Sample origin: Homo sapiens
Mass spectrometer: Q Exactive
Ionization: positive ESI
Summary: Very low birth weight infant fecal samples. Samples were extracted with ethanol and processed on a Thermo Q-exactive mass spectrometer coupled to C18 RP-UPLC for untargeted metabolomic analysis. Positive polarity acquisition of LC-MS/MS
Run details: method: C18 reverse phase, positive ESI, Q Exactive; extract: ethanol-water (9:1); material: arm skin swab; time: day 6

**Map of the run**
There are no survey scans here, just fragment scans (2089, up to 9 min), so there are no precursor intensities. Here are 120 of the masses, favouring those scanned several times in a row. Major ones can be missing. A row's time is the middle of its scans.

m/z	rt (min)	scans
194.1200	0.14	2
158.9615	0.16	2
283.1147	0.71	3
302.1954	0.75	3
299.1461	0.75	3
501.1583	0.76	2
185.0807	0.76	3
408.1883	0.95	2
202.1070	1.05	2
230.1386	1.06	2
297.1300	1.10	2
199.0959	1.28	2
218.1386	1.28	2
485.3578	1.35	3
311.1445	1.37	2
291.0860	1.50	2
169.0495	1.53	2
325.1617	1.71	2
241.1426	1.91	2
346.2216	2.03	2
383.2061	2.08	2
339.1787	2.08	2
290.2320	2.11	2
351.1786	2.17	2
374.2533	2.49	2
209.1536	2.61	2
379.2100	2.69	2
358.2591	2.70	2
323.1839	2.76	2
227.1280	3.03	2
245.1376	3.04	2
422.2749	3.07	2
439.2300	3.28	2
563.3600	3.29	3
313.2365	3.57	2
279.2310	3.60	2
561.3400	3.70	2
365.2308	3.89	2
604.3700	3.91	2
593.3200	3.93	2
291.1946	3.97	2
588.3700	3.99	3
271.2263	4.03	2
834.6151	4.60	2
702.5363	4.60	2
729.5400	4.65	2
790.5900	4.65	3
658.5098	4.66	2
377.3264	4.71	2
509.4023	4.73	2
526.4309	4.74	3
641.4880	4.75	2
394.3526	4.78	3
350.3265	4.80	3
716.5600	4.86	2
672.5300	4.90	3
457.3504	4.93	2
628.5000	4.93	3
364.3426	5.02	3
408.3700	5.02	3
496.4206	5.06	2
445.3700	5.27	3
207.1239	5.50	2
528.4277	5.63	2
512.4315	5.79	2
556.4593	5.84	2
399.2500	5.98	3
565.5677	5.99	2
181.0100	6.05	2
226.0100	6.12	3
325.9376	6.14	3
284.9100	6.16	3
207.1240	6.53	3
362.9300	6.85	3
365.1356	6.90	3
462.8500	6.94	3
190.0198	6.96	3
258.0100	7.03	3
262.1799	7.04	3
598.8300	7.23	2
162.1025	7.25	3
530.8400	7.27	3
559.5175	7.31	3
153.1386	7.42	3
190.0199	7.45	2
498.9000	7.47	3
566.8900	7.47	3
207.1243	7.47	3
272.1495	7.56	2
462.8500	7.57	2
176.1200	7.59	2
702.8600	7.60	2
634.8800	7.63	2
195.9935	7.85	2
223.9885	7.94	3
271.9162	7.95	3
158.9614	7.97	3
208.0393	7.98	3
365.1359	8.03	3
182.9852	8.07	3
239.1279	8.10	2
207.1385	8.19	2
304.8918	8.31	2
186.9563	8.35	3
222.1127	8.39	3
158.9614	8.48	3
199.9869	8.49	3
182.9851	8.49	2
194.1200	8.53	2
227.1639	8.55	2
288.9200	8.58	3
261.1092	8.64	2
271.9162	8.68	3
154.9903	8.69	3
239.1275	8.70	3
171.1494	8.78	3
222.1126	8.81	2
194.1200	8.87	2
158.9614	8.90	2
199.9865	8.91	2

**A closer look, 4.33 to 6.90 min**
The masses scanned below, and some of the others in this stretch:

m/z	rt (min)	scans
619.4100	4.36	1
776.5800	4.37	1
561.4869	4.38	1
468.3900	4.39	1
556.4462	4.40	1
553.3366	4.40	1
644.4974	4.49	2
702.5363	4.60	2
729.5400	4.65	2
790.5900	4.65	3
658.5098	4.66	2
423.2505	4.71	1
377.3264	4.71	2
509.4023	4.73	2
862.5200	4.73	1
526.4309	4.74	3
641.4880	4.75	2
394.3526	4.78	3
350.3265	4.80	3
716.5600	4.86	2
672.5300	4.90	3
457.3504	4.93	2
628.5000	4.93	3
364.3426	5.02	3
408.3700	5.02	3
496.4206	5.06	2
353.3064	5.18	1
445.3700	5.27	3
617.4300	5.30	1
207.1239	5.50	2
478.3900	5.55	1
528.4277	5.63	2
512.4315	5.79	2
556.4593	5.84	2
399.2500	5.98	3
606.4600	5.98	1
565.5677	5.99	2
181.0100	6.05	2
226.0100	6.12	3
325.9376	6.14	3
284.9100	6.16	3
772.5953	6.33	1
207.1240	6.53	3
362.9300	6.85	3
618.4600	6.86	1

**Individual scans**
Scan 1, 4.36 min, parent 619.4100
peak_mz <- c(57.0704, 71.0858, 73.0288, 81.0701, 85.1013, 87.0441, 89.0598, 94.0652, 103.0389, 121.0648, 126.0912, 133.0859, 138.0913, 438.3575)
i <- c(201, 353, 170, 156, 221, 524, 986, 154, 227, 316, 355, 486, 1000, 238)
Low-mass fragments fit 103.0389 C4H7O3+, 94.0652 C6H8N+, 89.0598 C4H9O2+, 87.0441 C4H7O2+, 85.1013 C6H13+, 81.0701 C6H9+, 73.0288 C3H5O2+, 71.0858 C5H11+, 57.0704 C4H9+. Often a marker: 89.0598 (polyethylene glycol unit); isomers are possible.

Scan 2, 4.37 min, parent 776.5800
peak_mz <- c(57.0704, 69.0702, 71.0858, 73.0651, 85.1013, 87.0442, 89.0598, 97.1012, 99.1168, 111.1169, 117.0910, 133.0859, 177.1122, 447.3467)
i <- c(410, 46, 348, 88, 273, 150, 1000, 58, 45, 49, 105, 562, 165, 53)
Low-mass fragments fit 97.1012 C7H13+, 89.0598 C4H9O2+, 87.0442 C4H7O2+, 85.1013 C6H13+, 73.0651 C4H9O+, 71.0858 C5H11+, 57.0704 C4H9+. Often a marker: 89.0598 (polyethylene glycol unit); isomers are possible.

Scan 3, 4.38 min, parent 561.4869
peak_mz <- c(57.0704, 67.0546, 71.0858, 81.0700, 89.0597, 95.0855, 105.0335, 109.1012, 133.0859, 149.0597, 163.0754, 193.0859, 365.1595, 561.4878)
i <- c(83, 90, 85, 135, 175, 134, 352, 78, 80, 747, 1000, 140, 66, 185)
Ion formula probably C36H65O4+.
Assigned peaks: 57.0704 C4H9+; 67.0546 C5H7+; 71.0858 C5H11+; 81.0700 C6H9+; 95.0855 C7H11+; 105.0335 C7H5O+; 109.1012 C8H13+; 149.0597 C9H9O2+; 163.0754 C10H11O2+; 193.0859 C11H13O3+; 561.4878 C36H65O4+ (precursor)

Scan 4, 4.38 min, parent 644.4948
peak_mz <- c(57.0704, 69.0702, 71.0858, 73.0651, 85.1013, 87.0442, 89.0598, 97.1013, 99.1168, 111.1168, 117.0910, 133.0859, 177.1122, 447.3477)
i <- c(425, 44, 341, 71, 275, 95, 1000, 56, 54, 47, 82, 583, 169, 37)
[M+NH4]+ of C32H66O11; a weak lead is CCCCCCCCCCCCOCCOCCOCCOCCOCCOCCOCCOCCOCCOCCO or something close to it. Likely class: Organooxygen compounds.
Assigned peaks: 57.0704 C4H9+; 69.0702 C5H9+; 71.0858 C5H11+; 73.0651 C4H9O+; 85.1013 C6H13+; 87.0442 C4H7O2+; 89.0598 C4H9O2+; 97.1013 C7H13+; 99.1168 C7H15+; 111.1168 C8H15+; 117.0910 C6H13O2+; 133.0859 C6H13O3+; 177.1122 C8H17O4+

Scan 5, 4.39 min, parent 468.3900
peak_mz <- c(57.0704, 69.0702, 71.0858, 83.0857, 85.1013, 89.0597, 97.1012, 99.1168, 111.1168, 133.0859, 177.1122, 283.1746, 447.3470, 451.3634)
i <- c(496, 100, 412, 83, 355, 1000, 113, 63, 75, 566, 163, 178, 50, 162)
[M+NH4]+ of C24H50O7; a weak lead is Hexaethylene glycol monododecyl ether, CCCCCCCCCCCCOCCOCCOCCOCCOCCOCCO or something close to it. Likely class: Organooxygen compounds.
Assigned peaks: 57.0704 C4H9+; 69.0702 C5H9+; 71.0858 C5H11+; 83.0857 C6H11+; 85.1013 C6H13+; 97.1012 C7H13+; 99.1168 C7H15+; 111.1168 C8H15+; 283.1746 C12H27O7+; 451.3634 C24H51O7+ loss of NH3

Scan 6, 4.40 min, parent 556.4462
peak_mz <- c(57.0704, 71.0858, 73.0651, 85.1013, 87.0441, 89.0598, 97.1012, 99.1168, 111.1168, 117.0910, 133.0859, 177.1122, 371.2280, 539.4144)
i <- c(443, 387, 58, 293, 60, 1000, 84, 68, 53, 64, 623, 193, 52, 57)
[M+NH4]+ of C28H58O9; probably Octaethylene glycol monododecyl ether, CCCCCCCCCCCCOCCOCCOCCOCCOCCOCCOCCOCCO or a near isomer. Likely class: Organooxygen compounds.
Assigned peaks: 57.0704 C4H9+; 71.0858 C5H11+; 73.0651 C4H9O+; 85.1013 C6H13+; 87.0441 C4H7O2+; 89.0598 C4H9O2+; 97.1012 C7H13+; 99.1168 C7H15+; 111.1168 C8H15+; 117.0910 C6H13O2+; 133.0859 C6H13O3+; 177.1122 C8H17O4+; 371.2280 C16H35O9+; 539.4144 C28H59O9+ loss of NH3

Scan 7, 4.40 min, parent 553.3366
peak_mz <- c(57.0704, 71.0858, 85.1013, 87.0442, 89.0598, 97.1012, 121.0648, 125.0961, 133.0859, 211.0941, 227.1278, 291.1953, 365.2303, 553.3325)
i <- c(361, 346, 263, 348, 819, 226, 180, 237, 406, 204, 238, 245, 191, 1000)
Ion formula probably C28H50NaO9+.
Assigned peaks: 57.0704 C4H9+; 71.0858 C5H11+; 85.1013 C6H13+; 87.0442 C4H7O2+; 89.0598 C4H9O2+; 97.1012 C7H13+; 121.0648 C8H9O+; 133.0859 C6H13O3+; 211.0941 C9H16NaO4+; 227.1278 C12H19O4+; 291.1953 C18H27O3+; 553.3325 C28H50NaO9+ (precursor)

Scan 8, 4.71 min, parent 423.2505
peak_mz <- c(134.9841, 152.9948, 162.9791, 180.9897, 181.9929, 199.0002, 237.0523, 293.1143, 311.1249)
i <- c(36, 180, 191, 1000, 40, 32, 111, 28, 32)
[M+H]+ of C20H39O7P; best candidate, uncertain: dibutyl 2-dibutoxyphosphorylbutanedioate, CCCCOC(=O)CC(C(=O)OCCCC)P(=O)(OCCCC)OCCCC. Likely class: Organic phosphonic acids and derivatives.
Assigned peaks: 152.9948 C3H6O5P+; 162.9791 C4H4O5P+; 180.9897 C4H6O6P+; 237.0523 C8H14O6P+
Structure candidates for C20H39O7P [M+H]+, most likely first: dibutyl 2-dibutoxyphosphorylbutanedioate, CCCCOC(=O)CC(C(=O)OCCCC)P(=O)(OCCCC)OCCCC, p=0.63; something else, p=0.37

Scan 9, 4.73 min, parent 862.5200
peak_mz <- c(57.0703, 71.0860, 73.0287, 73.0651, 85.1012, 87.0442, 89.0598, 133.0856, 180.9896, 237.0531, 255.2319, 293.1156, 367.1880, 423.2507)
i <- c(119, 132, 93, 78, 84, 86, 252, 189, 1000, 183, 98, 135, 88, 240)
Comes out with scan 8, and the two masses fit one molecule, C20H39O7P, as [M+H]+ there and [2M+NH4]+ here. So this ion is probably C40H82NO14P2+.
Assigned peaks: 57.0703 C4H9+; 71.0860 C5H11+; 73.0287 C3H5O2+; 73.0651 C4H9O+; 85.1012 C6H13+; 87.0442 C4H7O2+; 89.0598 C4H9O2+; 133.0856 C6H13O3+; 180.9896 C4H6O6P+; 255.2319 C16H31O2+; 367.1880 C16H32O7P+

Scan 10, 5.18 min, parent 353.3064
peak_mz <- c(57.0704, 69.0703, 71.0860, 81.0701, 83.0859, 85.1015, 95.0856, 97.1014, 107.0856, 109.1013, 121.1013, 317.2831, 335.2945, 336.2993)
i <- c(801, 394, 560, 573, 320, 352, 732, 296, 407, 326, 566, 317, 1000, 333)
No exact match. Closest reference: FA 18:1 ([M+H]+ 283.2632), shifted by +70.0419 (+C4H6O). (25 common, 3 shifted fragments) That gives C22H40O3 ([M+H]+). The link is tentative.
Assigned peaks: 57.0704 C4H9+; 69.0703 C5H9+; 71.0860 C5H11+; 81.0701 C6H9+; 83.0859 C6H11+; 85.1015 C6H13+; 95.0856 C7H11+; 97.1014 C7H13+; 107.0856 C8H11+; 109.1013 C8H13+; 317.2831 C22H37O+ loss of 2 H2O; 335.2945 C22H39O2+ loss of H2O

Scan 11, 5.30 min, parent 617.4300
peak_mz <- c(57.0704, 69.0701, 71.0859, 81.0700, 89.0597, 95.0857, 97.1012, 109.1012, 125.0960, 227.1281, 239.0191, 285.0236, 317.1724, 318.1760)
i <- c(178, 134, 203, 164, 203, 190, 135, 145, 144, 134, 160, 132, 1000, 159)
Low-mass fragments fit 109.1012 C8H13+, 97.1012 C7H13+, 95.0857 C7H11+, 89.0597 C4H9O2+, 81.0700 C6H9+, 71.0859 C5H11+, 69.0701 C5H9+, 57.0704 C4H9+. Often a marker: 89.0597 (polyethylene glycol unit); isomers are possible.

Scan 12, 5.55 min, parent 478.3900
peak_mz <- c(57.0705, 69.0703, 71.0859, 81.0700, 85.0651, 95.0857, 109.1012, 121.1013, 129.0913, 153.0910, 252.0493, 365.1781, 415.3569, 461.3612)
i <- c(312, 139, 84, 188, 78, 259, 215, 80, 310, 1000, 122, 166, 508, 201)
Ion formula probably C29H52NO4+.
Assigned peaks: 57.0705 C4H9+; 69.0703 C5H9+; 71.0859 C5H11+; 81.0700 C6H9+; 85.0651 C5H9O+; 95.0857 C7H11+; 109.1012 C8H13+; 129.0913 C7H13O2+; 153.0910 C9H13O2+; 415.3569 C28H47O2+ loss of CH5NO2; 461.3612 C29H49O4+ loss of NH3

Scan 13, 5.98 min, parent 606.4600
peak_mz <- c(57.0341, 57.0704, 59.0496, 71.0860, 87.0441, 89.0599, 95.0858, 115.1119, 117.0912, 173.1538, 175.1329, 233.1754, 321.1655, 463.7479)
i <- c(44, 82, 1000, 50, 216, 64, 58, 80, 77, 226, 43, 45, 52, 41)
Low-mass fragments fit 95.0858 C7H11+, 89.0599 C4H9O2+, 87.0441 C4H7O2+, 71.0860 C5H11+, 59.0496 C3H7O+, 57.0704 C4H9+. Ranked ion formulas (unconfirmed): C32H64NO9+ 0.10.

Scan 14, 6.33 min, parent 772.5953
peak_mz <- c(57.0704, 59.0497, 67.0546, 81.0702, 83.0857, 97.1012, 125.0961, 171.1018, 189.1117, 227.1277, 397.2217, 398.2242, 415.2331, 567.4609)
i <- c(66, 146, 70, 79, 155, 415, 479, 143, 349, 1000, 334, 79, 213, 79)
Ion formula probably C43H82NO10+.
Assigned peaks: 57.0704 C4H9+; 59.0497 C3H7O+; 67.0546 C5H7+; 81.0702 C6H9+; 83.0857 C6H11+; 97.1012 C7H13+; 171.1018 C9H15O3+; 189.1117 C9H17O4+; 227.1277 C12H19O4+; 397.2217 C21H33O7+; 415.2331 C21H35O8+; 567.4609 C34H63O6+

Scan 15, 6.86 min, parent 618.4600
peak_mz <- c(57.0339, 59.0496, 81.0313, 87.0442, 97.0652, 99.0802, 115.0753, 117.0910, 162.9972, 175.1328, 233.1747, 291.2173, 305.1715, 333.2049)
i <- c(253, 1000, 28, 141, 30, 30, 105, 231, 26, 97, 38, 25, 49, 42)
Low-mass fragments fit 87.0442 C4H7O2+, 59.0496 C3H7O+, 57.0339 C3H5O+.

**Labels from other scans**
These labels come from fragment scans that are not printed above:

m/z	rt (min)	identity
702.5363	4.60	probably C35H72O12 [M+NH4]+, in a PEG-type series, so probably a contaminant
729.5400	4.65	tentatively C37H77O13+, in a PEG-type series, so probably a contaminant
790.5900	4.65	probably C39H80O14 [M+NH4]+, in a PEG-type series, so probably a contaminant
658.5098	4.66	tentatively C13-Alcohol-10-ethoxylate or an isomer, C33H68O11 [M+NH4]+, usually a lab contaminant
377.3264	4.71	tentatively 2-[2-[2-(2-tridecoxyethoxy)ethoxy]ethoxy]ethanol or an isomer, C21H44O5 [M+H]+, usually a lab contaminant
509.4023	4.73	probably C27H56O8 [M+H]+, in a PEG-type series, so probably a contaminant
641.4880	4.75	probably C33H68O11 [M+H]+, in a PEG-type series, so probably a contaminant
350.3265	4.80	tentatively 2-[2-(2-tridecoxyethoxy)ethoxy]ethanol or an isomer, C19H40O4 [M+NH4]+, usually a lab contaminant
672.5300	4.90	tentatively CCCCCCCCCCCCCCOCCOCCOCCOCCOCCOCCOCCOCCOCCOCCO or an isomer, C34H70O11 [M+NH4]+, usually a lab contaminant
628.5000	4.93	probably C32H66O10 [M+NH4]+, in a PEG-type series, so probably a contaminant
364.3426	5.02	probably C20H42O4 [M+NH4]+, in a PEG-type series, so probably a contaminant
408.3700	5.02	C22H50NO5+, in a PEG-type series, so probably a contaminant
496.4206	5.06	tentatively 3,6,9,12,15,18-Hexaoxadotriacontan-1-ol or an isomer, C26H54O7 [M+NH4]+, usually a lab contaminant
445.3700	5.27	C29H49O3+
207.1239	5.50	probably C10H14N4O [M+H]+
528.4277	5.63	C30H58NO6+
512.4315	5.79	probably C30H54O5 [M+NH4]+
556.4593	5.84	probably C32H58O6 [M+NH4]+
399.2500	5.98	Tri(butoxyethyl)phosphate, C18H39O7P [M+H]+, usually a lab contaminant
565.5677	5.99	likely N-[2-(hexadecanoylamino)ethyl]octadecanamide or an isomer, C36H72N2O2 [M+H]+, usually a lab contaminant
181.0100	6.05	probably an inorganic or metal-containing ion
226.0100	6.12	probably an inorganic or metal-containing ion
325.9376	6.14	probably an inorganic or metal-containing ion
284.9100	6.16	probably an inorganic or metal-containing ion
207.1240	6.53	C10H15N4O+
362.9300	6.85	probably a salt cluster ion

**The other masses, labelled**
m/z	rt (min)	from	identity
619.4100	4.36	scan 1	unknown
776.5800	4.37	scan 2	unknown
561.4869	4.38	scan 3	tentatively C36H65O4+
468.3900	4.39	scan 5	tentatively Hexaethylene glycol monododecyl ether or an isomer, C24H50O7 [M+NH4]+, usually a lab contaminant
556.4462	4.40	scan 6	likely Octaethylene glycol monododecyl ether or an isomer, C28H58O9 [M+NH4]+, usually a lab contaminant
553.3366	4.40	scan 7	tentatively C28H50NaO9+
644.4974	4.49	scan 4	tentatively CCCCCCCCCCCCOCCOCCOCCOCCOCCOCCOCCOCCOCCOCCO or an isomer, C32H66O11 [M+NH4]+, usually a lab contaminant
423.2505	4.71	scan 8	tentatively dibutyl 2-dibutoxyphosphorylbutanedioate, C20H39O7P [M+H]+, usually a lab contaminant
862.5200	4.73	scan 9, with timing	probably [2M+NH4]+ of the molecule that gives 423.2505 (tentatively dibutyl 2-dibutoxyphosphorylbutanedioate), usually a lab contaminant
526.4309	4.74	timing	probably [M+NH4]+ of the molecule that gives 509.4023 (C27H56O8), in a PEG-type series, so probably a contaminant
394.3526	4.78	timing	probably [M+NH4]+ of the molecule that gives 377.3264 (C21H44O5), usually a lab contaminant
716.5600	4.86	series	likely a PEG-type polymer or detergent, in a series 44.026 Da apart in neutral mass
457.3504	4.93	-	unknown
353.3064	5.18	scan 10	probably C22H40O3 [M+H]+
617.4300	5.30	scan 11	unknown
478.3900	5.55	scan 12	tentatively C29H52NO4+
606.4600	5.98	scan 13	unknown
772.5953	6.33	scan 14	tentatively C43H82NO10+
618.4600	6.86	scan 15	unknown

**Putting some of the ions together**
- At 4.71 min, 2 masses probably come from one molecule, tentatively dibutyl 2-dibutoxyphosphorylbutanedioate (C20H39O7P), usually a lab contaminant: 423.2505 [M+H]+ and 862.5200 [2M+NH4]+.
- At 4.71 min, 2 masses probably come from one molecule, tentatively 2-[2-[2-(2-tridecoxyethoxy)ethoxy]ethoxy]ethanol or an isomer (C21H44O5), usually a lab contaminant: 377.3264 [M+H]+ and 394.3526 [M+NH4]+.
- At 4.73 min, 2 masses probably come from one molecule, C27H56O8, in a PEG-type series, so probably a contaminant: 509.4023 [M+H]+ and 526.4309 [M+NH4]+.